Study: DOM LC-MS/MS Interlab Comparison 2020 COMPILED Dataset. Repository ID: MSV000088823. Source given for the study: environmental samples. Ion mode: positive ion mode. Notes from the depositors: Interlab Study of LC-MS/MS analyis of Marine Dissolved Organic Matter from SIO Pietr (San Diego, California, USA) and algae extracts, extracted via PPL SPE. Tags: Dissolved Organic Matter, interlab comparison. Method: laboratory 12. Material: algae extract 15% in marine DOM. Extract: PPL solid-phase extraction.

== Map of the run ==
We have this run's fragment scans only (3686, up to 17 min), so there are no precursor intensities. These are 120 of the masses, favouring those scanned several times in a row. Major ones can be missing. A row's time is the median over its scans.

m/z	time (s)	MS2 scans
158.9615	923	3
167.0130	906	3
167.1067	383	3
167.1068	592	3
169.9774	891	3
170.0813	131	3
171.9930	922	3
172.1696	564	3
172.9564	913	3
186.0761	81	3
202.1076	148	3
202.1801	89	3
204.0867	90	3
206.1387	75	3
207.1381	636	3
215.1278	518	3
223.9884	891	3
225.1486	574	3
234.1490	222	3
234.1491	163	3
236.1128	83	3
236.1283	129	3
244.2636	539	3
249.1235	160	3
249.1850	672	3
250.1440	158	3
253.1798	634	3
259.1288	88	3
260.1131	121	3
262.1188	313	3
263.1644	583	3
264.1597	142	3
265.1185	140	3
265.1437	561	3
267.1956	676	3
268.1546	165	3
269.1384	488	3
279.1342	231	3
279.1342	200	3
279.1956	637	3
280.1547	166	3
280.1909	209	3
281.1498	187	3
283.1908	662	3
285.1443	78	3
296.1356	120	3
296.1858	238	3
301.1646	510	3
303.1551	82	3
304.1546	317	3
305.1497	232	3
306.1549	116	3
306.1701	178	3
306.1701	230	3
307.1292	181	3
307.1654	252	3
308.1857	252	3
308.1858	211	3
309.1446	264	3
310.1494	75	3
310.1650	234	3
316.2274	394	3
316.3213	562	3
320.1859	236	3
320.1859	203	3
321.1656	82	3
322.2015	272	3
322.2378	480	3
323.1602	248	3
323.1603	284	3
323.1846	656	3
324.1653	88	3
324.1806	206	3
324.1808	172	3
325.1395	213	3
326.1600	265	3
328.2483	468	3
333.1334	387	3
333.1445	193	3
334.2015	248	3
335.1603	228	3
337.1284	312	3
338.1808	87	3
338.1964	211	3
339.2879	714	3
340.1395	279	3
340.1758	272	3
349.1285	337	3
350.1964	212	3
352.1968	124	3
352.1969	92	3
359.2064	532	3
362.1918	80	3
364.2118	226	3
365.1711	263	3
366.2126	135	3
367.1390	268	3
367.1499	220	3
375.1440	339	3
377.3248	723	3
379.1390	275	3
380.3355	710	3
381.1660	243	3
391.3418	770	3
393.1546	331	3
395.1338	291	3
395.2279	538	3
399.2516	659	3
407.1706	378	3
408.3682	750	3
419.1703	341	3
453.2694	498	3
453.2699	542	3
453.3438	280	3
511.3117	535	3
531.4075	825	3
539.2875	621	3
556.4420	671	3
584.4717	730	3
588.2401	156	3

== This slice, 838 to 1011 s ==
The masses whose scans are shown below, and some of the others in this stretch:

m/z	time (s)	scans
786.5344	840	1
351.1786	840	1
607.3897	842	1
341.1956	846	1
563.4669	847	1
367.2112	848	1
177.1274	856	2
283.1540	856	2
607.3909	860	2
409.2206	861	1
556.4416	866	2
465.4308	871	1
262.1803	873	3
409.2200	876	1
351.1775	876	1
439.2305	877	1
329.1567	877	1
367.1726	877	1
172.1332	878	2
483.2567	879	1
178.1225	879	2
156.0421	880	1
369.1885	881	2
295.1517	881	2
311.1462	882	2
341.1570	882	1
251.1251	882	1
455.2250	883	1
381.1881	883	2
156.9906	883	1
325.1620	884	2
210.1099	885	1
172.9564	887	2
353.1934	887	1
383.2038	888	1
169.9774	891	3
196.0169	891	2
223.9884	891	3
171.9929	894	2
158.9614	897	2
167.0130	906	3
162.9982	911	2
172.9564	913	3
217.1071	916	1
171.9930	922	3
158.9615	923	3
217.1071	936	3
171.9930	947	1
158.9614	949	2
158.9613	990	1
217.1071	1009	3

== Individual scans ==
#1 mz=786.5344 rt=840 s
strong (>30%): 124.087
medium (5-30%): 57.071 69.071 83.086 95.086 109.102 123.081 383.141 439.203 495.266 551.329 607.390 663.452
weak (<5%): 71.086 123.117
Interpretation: Fragments with one fitting formula: 124.087 C6H10N3+, 109.102 C8H13+, 95.086 C7H11+, 83.086 C6H11+, 69.071 C5H9+. No formula scored well. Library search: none.

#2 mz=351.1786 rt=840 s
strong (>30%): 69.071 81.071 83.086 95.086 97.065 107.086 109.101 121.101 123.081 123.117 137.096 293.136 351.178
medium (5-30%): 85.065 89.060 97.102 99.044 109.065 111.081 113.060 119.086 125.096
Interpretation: Best ion formula, uncertain: C17H28NaO6+. This ion alone may not settle the call.
Fragment ions:
  69.071 C5H9+
  81.071 C6H9+
  83.086 C6H11+
  85.065 C5H9O+
  89.060 C4H9O2+
  95.086 C7H11+
  97.065 C6H9O+
  97.102 C7H13+
  99.044 C5H7O2+
  107.086 C8H11+
  109.065 C7H9O+
  109.101 C8H13+
  111.081 C7H11O+
  113.060 C6H9O2+
  119.086 C9H11+
  123.117 C9H15+
  125.096 C8H13O+
  137.096 C9H13O+
  293.136 C14H22NaO5+
  351.178 precursor

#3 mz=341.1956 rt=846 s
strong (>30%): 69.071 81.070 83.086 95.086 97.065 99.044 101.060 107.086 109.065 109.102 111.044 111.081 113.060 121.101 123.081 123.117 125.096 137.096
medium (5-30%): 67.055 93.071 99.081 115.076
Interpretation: Best ion formula, uncertain: C18H29O6+.
Fragment ions:
  67.055 C5H7+
  69.071 C5H9+
  81.070 C6H9+
  83.086 C6H11+
  93.071 C7H9+
  95.086 C7H11+
  97.065 C6H9O+
  99.044 C5H7O2+
  99.081 C6H11O+
  101.060 C5H9O2+
  107.086 C8H11+
  109.065 C7H9O+
  109.102 C8H13+
  111.044 C6H7O2+
  111.081 C7H11O+
  113.060 C6H9O2+
  115.076 C6H11O2+
  123.117 C9H15+
  125.096 C8H13O+
  137.096 C9H13O+

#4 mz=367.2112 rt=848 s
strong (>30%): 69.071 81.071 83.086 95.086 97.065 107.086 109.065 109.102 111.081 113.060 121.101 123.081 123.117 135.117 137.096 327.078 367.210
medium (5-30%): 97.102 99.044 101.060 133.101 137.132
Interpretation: Candidate ion formulas, none certain: C20H31O6+, score 0.70. Assuming C20H31O6+: fragment formulas: 137.132 C10H17+, 137.096 C9H13O+, 135.117 C10H15+, 123.117 C9H15+, 113.060 C6H9O2+, 111.081 C7H11O+, 109.102 C8H13+, 109.065 C7H9O+, 107.086 C8H11+, 101.060 C5H9O2+, 99.044 C5H7O2+, 97.102 C7H13+, 97.065 C6H9O+, 95.086 C7H11+, 83.086 C6H11+, 81.071 C6H9+, 69.071 C5H9+. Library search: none. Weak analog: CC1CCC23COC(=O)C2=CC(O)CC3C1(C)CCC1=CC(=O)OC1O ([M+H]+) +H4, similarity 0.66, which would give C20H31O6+.

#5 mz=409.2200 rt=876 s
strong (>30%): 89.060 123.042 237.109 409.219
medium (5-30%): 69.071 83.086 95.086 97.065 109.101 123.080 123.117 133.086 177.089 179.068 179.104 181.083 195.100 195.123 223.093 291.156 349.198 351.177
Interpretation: Ion C20H34NaO7+, likely [M+Na]+ of C20H34O7; structure open.
Fragment ions:
  69.071 C5H9+
  83.086 C6H11+
  89.060 C4H9O2+
  95.086 C7H11+
  97.065 C6H9O+
  109.101 C8H13+
  123.042 C5H8NaO2+
  123.117 C9H15+
  177.089 C9H14NaO2+
  179.068 C8H12NaO3+
  179.104 C9H16NaO2+
  181.083 C8H14NaO3+
  195.100 C9H16NaO3+
  195.123 C8H19O5+
  409.219 precursor

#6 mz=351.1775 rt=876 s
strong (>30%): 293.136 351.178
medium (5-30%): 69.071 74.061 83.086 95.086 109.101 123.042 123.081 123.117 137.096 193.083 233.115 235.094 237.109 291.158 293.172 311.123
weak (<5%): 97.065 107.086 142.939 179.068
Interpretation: Ion C17H28NaO6+, likely [M+Na]+ of C17H28O6; structure open. This scan alone may not settle the call.
Fragment ions:
  69.071 C5H9+
  83.086 C6H11+
  95.086 C7H11+
  97.065 C6H9O+
  107.086 C8H11+
  109.101 C8H13+
  123.042 C5H8NaO2+
  123.117 C9H15+
  137.096 C9H13O+
  179.068 C8H12NaO3+
  193.083 C9H14NaO3+
  233.115 C12H18NaO3+
  291.158 C15H24NaO4+
  293.136 C14H22NaO5+
  351.178 precursor

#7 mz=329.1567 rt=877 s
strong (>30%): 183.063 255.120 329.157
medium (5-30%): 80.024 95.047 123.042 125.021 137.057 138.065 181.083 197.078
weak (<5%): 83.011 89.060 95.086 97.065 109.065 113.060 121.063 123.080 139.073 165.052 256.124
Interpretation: Ion C14H26NaO7+, likely [M+Na]+ of C14H26O7; structure open.
Fragment ions:
  83.011 C2H4NaO2+
  89.060 C4H9O2+
  95.047 C4H8NaO+
  95.086 C7H11+
  97.065 C6H9O+
  109.065 C7H9O+
  113.060 C6H9O2+
  121.063 C6H10NaO+
  123.042 C5H8NaO2+
  125.021 C4H6NaO3+
  137.057 C6H10NaO2+
  139.073 C6H12NaO2+
  165.052 C7H10NaO3+
  181.083 C8H14NaO3+
  183.063 C7H12NaO4+
  197.078 C8H14NaO4+
  329.157 precursor

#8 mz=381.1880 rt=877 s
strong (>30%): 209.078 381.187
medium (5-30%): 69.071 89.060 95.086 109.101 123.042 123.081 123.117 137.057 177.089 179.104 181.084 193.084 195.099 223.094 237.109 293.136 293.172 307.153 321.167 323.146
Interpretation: Ion C18H30NaO7+, likely [M+Na]+ of C18H30O7; structure open.
Fragment ions:
  69.071 C5H9+
  89.060 C4H9O2+
  95.086 C7H11+
  109.101 C8H13+
  123.042 C5H8NaO2+
  123.117 C9H15+
  137.057 C6H10NaO2+
  177.089 C9H14NaO2+
  179.104 C9H16NaO2+
  181.084 C8H14NaO3+
  193.084 C9H14NaO3+
  195.099 C9H16NaO3+
  223.094 C10H16NaO4+
  293.136 C14H22NaO5+
  307.153 C15H24NaO5+
  321.167 C16H26NaO5+
  381.187 precursor

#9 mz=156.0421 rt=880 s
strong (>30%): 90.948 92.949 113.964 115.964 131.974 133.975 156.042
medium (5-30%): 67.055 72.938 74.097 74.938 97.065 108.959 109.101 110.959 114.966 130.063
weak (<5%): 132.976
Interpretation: Likely inorganic or metal-containing ion.

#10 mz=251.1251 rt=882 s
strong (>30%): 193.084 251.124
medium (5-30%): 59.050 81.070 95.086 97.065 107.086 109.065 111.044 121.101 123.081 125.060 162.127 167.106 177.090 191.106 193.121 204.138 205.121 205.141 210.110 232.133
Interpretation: Precursor loses CH2O2 to 205.121. Fragments with one fitting formula: 107.086 C8H11+, 97.065 C6H9O+, 95.086 C7H11+, 81.070 C6H9+, 59.050 C3H7O+. No formula scored well. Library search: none.

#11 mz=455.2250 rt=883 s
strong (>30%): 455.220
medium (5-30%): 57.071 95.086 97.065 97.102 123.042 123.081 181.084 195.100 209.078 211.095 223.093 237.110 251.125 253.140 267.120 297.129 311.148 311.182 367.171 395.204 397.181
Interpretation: Precursor loses C2H4O2 to 395.204. Fragments with one fitting formula: 97.102 C7H13+, 97.065 C6H9O+, 95.086 C7H11+, 57.071 C4H9+. No formula scored well. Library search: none.

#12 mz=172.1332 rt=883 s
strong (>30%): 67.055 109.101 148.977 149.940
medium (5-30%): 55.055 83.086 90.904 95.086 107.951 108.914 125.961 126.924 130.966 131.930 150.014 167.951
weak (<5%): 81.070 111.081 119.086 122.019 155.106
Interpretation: Best ion formula, uncertain: C9H18NO2+. Much of the strong signal is not assigned to this ion.

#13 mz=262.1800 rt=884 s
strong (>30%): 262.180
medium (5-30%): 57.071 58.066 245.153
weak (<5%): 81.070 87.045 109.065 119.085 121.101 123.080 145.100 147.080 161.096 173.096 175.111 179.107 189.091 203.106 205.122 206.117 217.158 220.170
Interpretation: Ion C16H24NO2+, likely [M+H]+ of C16H23NO2; structure open.
Fragment ions:
  57.071 C4H9+
  58.066 C3H8N+
  81.070 C6H9+
  87.045 C4H7O2+
  109.065 C7H9O+
  119.085 C9H11+
  147.080 C10H11O+
  161.096 C11H13O+
  173.096 C12H13O+
  175.111 C12H15O+
  179.107 C11H15O2+
  189.091 C12H13O2+
  217.158 C15H21O+
  220.170 C14H22NO+
  262.180 precursor

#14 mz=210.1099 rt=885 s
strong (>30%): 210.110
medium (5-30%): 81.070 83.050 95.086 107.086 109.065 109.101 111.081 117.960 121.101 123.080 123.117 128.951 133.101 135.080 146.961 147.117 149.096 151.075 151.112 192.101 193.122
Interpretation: Composition C9H17NNaO3+; not identified further. This ion alone may not settle the call.

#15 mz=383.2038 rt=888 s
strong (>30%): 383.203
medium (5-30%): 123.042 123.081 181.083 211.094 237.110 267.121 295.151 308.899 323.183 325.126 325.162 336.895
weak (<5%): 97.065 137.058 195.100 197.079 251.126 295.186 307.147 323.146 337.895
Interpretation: Ion C18H32NaO7+, likely [M+Na]+ of C18H32O7; structure open.
Fragment ions:
  97.065 C6H9O+
  123.042 C5H8NaO2+
  137.058 C6H10NaO2+
  181.083 C8H14NaO3+
  195.100 C9H16NaO3+
  197.079 C8H14NaO4+
  237.110 C11H18NaO4+
  251.126 C12H20NaO4+
  267.121 C12H20NaO5+
  295.151 C14H24NaO5+
  323.183 C16H28NaO5+
  325.126 C14H22NaO7+
  383.203 precursor

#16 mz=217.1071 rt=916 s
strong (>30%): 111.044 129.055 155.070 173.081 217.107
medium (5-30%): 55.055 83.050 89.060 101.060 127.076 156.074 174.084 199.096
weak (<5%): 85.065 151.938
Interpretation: [M+H]+ of C10H16O5; a weak lead is Lactone G (AA-DEG), O=C1CCCCC(=O)OCCOCCO1 or something close to it.
Fragment ions:
  55.055 C4H7+
  83.050 C5H7O+
  85.065 C5H9O+
  89.060 C4H9O2+
  101.060 C5H9O2+
  111.044 C6H7O2+
  127.076 C7H11O2+
  129.055 C6H9O3+
  155.070 C8H11O3+
  173.081 C8H13O4+
  199.096 C10H15O4+
  217.107 precursor
Ranked candidates for C10H16O5 [M+H]+:
  Lactone G (AA-DEG), O=C1CCCCC(=O)OCCOCCO1, p=31%
  other, p=69%

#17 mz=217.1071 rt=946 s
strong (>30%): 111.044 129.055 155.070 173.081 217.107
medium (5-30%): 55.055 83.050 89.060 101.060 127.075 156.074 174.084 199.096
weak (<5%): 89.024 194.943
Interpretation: [M+H]+ of C10H16O5; a weak lead is Lactone G (AA-DEG), O=C1CCCCC(=O)OCCOCCO1 or something close to it.
Fragment ions:
  55.055 C4H7+
  83.050 C5H7O+
  89.024 C3H5O3+
  89.060 C4H9O2+
  101.060 C5H9O2+
  111.044 C6H7O2+
  127.075 C7H11O2+
  129.055 C6H9O3+
  155.070 C8H11O3+
  173.081 C8H13O4+
  199.096 C10H15O4+
  217.107 precursor
Ranked candidates for C10H16O5 [M+H]+:
  Lactone G (AA-DEG), O=C1CCCCC(=O)OCCOCCO1, p=31%
  other, p=69%

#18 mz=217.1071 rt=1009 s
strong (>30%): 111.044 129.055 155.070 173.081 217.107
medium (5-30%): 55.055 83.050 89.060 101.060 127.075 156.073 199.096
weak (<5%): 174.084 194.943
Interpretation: [M+H]+ of C10H16O5; a weak lead is Lactone G (AA-DEG), O=C1CCCCC(=O)OCCOCCO1 or something close to it.
Fragment ions:
  55.055 C4H7+
  83.050 C5H7O+
  89.060 C4H9O2+
  101.060 C5H9O2+
  111.044 C6H7O2+
  127.075 C7H11O2+
  129.055 C6H9O3+
  155.070 C8H11O3+
  173.081 C8H13O4+
  199.096 C10H15O4+
  217.107 precursor
Ranked candidates for C10H16O5 [M+H]+:
  Lactone G (AA-DEG), O=C1CCCCC(=O)OCCOCCO1, p=31%
  other, p=69%

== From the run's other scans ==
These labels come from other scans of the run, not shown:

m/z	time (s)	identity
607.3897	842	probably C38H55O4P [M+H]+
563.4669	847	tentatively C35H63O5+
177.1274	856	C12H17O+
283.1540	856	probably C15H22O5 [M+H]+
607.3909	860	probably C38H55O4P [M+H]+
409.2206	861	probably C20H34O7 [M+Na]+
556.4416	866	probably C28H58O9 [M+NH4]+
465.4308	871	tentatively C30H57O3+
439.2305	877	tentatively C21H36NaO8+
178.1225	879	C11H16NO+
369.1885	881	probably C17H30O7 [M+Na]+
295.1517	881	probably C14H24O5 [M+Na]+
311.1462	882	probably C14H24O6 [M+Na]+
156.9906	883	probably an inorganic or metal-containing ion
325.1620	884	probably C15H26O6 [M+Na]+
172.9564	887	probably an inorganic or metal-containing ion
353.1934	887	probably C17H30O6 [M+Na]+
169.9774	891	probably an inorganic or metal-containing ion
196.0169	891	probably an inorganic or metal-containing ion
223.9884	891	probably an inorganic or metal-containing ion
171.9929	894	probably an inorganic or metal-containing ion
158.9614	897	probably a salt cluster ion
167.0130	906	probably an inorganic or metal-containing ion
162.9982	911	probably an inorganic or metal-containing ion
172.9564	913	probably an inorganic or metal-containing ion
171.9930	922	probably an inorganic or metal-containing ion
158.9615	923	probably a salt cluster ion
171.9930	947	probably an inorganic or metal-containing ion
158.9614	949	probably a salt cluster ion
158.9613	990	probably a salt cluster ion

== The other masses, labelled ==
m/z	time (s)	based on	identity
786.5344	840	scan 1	no label
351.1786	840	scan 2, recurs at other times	tentatively C17H28NaO6+ (perhaps background, or a peak's tail)
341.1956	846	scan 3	tentatively C18H29O6+
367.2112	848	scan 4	no label
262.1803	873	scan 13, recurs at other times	probably C16H23NO2 [M+H]+ (perhaps background, or a peak's tail)
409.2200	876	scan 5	probably C20H34O7 [M+Na]+
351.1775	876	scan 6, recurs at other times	probably C17H28O6 [M+Na]+ (perhaps background, or a peak's tail)
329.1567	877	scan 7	probably C14H26O7 [M+Na]+
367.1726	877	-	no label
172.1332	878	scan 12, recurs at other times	tentatively C9H18NO2+ (the spectrum may be mixed) (perhaps background, or a peak's tail)
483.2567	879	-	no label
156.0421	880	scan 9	probably an inorganic or metal-containing ion
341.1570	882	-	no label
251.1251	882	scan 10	no label
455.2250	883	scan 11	no label
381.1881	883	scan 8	probably C18H30O7 [M+Na]+
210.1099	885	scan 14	probably C9H17NNaO3+
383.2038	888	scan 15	probably C18H32O7 [M+Na]+
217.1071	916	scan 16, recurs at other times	tentatively Lactone G (AA-DEG) or an isomer, C10H16O5 [M+H]+, usually a lab contaminant (perhaps background, or a peak's tail)
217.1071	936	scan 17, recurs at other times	tentatively Lactone G (AA-DEG) or an isomer, C10H16O5 [M+H]+, usually a lab contaminant (perhaps background, or a peak's tail)
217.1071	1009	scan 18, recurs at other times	tentatively Lactone G (AA-DEG) or an isomer, C10H16O5 [M+H]+, usually a lab contaminant (perhaps background, or a peak's tail)